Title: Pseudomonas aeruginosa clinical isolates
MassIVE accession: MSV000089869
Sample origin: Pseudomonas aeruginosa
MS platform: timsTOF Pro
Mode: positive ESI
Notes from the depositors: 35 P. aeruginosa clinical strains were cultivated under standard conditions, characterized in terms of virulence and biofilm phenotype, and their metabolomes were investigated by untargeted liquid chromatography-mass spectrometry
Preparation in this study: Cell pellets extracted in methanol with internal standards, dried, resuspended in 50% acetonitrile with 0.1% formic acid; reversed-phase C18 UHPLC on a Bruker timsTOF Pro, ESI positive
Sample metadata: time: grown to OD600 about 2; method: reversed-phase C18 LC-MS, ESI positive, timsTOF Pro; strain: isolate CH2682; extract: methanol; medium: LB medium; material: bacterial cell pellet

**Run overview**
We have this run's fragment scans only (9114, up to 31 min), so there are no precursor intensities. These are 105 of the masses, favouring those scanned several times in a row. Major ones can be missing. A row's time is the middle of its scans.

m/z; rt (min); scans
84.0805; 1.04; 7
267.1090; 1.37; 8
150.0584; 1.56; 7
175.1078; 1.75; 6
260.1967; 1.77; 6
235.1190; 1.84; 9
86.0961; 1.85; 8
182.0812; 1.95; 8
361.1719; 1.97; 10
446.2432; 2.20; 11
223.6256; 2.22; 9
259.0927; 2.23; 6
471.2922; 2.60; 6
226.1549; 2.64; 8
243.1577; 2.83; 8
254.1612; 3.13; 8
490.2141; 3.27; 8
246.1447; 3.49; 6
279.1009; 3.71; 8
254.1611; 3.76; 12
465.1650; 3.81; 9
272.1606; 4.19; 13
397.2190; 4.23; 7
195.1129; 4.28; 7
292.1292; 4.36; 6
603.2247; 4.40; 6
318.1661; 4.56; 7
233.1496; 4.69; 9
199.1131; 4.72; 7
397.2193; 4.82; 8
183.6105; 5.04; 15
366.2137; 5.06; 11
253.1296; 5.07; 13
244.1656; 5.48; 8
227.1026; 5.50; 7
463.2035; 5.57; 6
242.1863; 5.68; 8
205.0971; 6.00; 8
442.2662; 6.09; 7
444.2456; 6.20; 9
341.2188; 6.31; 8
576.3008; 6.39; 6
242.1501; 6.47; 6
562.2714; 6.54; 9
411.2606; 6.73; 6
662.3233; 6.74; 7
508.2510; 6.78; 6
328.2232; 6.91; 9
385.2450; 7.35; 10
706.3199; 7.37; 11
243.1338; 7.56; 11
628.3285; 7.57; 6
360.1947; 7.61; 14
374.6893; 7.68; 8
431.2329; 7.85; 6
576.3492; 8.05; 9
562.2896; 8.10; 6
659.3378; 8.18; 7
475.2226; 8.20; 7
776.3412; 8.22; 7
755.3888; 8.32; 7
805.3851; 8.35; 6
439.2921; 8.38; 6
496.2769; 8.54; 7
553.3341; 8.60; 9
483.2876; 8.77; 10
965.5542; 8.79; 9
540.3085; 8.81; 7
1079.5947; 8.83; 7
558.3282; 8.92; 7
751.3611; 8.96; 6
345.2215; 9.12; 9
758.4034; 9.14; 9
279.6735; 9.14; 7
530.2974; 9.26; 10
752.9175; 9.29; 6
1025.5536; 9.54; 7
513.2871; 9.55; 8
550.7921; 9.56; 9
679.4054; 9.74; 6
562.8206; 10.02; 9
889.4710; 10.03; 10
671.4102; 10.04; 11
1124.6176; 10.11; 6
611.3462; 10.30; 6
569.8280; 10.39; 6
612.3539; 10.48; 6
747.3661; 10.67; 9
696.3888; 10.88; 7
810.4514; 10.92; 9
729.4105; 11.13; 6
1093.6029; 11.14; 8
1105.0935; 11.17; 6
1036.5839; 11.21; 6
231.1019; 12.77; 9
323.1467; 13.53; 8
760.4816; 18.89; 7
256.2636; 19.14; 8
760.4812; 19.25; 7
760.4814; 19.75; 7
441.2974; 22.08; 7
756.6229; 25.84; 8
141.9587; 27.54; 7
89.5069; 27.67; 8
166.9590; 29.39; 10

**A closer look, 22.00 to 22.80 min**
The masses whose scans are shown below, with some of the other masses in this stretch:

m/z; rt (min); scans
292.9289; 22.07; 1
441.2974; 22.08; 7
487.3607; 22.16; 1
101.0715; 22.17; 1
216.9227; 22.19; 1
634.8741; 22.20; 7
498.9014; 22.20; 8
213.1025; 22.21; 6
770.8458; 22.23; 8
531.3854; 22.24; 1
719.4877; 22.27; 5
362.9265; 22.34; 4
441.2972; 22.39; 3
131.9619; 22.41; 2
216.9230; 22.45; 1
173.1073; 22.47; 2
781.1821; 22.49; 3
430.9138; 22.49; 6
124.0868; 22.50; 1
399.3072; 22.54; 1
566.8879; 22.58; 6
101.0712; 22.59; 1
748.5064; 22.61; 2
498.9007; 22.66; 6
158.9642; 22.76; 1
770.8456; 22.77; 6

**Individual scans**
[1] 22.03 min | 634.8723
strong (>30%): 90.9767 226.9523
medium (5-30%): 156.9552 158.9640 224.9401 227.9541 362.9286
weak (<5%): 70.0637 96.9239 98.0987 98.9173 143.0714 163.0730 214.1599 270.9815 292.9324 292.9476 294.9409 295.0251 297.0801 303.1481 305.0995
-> Likely salt cluster ion. Confidence 0.80.

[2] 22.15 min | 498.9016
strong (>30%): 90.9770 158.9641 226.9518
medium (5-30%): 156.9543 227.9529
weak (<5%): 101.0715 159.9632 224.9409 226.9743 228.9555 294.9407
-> Likely salt cluster ion. Confidence 0.96.

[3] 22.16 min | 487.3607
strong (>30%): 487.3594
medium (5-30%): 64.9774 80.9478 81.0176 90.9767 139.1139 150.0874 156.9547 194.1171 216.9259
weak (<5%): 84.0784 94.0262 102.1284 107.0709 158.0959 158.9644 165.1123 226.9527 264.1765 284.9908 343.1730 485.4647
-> Fragments with one fitting formula: 165.1123 C7H17O4+, 158.0959 C11H12N+, 107.0709 C4H11O3+, 102.1284 C6H16N+.

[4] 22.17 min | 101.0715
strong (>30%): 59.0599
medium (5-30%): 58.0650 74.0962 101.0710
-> C4H9N2O+; most likely C4H8N2O as [M+H]+. No structure assigned. Confidence 0.81.
Structure candidates for C4H8N2O [M+H]+, most likely first: N-(1-aminoethylidene)acetamide, CC(=O)N=C(C)N (0.20); N-(methyliminomethyl)acetamide, CN=CNC(C)=O (0.05); none of these (0.75)
Peak assignments: m/z 101.0710 C4H9N2O+ precursor; m/z 59.0599 C2H7N2+ (C2H2O lost); m/z 58.0650 C3H8N+ (HNCO lost)

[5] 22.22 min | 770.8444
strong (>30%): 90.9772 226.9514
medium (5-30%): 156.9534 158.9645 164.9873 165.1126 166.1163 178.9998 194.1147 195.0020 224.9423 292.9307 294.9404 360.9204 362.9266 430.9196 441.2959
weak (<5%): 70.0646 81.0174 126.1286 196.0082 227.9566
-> Reads as salt cluster ion (C8H15O23P2Na10+). This scan alone may not settle the call. Confidence 0.72.

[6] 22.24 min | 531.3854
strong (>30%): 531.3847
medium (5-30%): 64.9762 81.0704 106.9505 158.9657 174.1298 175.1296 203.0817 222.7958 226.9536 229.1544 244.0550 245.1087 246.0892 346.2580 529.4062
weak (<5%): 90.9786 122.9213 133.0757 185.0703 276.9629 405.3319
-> Fragments with one fitting formula: 133.0757 C8H9N2+, 81.0704 C6H9+.

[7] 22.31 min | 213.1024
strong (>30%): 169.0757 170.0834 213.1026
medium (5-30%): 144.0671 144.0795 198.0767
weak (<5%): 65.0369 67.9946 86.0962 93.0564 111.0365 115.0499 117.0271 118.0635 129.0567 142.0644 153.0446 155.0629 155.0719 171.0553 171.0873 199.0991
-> [M+H]+ of C13H12N2O; a weak lead is Harmine, COc1ccc2c(c1)[nH]c1c(C)nccc12 or something close to it. This scan alone may not settle the call. Confidence 0.59.
Structure candidates for C13H12N2O [M+H]+, most likely first: Harmine, COc1ccc2c(c1)[nH]c1c(C)nccc12 (0.39); 6-Methoxyharman, COc1ccc2[nH]c3c(C)nccc3c2c1 (0.08); none of these (0.53)
Peak assignments: m/z 213.1026 C13H13N2O+ precursor; m/z 171.0553 C10H7N2O+ (C3H6 lost); m/z 170.0834 C11H10N2+•; m/z 169.0757 C11H9N2+ (C2H4O lost); m/z 142.0644 C10H8N+ (C3H5NO lost)

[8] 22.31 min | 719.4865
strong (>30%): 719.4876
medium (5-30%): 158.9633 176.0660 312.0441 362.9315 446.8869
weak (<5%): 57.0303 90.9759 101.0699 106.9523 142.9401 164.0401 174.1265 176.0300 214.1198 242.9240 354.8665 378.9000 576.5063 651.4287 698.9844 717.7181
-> Best ion formula, uncertain: C38H72O10P+. This scan alone may not settle the call.

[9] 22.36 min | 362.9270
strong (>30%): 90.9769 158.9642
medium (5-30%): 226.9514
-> Likely salt cluster ion. Confidence 0.94.

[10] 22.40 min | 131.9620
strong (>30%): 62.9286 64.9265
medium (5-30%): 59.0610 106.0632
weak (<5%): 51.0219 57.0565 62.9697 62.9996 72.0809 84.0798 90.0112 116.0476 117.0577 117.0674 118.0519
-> Likely inorganic or metal-containing ion. Confidence 0.80.

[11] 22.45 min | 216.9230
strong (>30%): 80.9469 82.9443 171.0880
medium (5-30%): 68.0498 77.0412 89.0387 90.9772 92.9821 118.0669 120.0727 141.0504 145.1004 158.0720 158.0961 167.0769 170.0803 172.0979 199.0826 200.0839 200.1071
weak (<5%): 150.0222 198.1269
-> Not annotated.

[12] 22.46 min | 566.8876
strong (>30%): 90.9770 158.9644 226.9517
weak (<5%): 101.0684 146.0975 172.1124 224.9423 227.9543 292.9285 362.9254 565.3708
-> Likely salt cluster ion. Confidence 0.80.

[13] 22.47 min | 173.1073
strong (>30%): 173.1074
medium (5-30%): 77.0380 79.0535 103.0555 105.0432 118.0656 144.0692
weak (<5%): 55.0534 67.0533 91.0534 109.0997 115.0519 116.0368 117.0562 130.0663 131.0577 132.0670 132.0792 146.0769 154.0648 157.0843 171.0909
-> Ion formula C11H13N2+; adduct and structure open. This scan alone may not settle the call.

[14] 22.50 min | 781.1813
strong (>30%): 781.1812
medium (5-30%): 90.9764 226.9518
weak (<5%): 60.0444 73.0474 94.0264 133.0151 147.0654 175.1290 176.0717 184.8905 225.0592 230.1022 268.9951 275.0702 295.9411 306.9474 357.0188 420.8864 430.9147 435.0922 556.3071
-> Fragments with one fitting formula: 147.0654 C6H11O4+, 60.0444 C2H6NO+.

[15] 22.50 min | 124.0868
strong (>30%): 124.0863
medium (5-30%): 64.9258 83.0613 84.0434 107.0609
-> Ion formula C6H10N3+; adduct and structure open. Confidence 0.98. Class: Diazines. This scan alone may not settle the call.
Peak assignments: m/z 124.0863 C6H10N3+ precursor; m/z 107.0609 C6H7N2+ (NH3 lost); m/z 83.0613 C4H7N2+ (C2H3N lost)

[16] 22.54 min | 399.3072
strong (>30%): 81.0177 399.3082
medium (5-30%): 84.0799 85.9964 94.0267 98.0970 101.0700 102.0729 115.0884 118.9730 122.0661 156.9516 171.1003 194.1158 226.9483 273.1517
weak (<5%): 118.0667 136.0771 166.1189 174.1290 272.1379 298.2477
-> Fragments with one fitting formula: 98.0970 C6H12N+.

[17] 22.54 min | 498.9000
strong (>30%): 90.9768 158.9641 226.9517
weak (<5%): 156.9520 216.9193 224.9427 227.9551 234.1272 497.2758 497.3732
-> Likely salt cluster ion. Confidence 0.96.

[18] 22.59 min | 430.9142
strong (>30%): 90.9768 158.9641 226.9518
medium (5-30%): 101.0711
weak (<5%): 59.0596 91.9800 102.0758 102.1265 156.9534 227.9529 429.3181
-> Likely salt cluster ion. Confidence 0.84.

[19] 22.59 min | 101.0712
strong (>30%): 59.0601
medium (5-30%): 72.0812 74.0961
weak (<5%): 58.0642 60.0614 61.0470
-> C4H9N2O+; most likely C4H8N2O as [M+H]+. No structure assigned. Confidence 0.86. Class: Carboxylic acids and derivatives. This scan alone may not settle the call.
Structure candidates for C4H8N2O [M+H]+, most likely first: CC(=O)N(C)C=N (in silico) (0.18); none of these (0.82)
Peak assignments: m/z 59.0601 C2H7N2+ (C2H2O lost)

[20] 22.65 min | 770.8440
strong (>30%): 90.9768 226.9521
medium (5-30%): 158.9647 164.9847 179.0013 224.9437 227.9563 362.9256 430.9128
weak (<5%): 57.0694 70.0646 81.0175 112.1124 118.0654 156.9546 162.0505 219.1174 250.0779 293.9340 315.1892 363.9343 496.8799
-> Reads as salt cluster ion (C8H15O23P2Na10+). Confidence 0.74.

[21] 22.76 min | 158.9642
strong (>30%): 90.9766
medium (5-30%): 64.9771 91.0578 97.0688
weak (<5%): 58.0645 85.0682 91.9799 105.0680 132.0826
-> Likely salt cluster ion. This scan alone may not settle the call. Confidence 0.78.

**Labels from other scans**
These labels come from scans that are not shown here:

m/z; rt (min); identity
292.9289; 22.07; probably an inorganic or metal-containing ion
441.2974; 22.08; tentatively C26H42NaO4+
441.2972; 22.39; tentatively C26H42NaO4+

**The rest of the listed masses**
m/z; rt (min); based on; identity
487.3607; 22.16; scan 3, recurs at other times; unknown (perhaps background, or a peak's tail)
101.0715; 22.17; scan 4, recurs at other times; probably C4H8N2O [M+H]+ (perhaps background, or a peak's tail)
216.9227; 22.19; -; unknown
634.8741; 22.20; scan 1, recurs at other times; probably a salt cluster ion (perhaps background, or a peak's tail)
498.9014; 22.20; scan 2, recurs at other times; probably a salt cluster ion (perhaps background, or a peak's tail)
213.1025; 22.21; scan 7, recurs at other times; tentatively Harmine or an isomer, C13H12N2O [M+H]+ (perhaps background, or a peak's tail)
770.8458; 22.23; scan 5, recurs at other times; probably a salt cluster ion (perhaps background, or a peak's tail)
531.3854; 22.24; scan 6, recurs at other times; unknown (perhaps background, or a peak's tail)
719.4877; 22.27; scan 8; tentatively C38H72O10P+
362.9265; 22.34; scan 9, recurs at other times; probably a salt cluster ion (perhaps background, or a peak's tail)
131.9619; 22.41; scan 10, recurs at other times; probably an inorganic or metal-containing ion (perhaps background, or a peak's tail)
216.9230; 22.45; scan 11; unknown
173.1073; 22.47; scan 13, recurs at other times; probably C11H13N2+ (perhaps background, or a peak's tail)
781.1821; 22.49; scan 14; unknown
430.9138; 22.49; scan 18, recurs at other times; probably a salt cluster ion (perhaps background, or a peak's tail)
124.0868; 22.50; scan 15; probably C6H10N3+
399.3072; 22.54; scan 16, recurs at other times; unknown (perhaps background, or a peak's tail)
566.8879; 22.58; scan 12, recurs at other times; probably a salt cluster ion (perhaps background, or a peak's tail)
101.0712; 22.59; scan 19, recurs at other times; probably C4H8N2O [M+H]+ (perhaps background, or a peak's tail)
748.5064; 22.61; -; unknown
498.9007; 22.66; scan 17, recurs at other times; probably a salt cluster ion (perhaps background, or a peak's tail)
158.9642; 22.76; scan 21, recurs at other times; probably a salt cluster ion (perhaps background, or a peak's tail)
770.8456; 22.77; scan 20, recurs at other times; probably a salt cluster ion (perhaps background, or a peak's tail)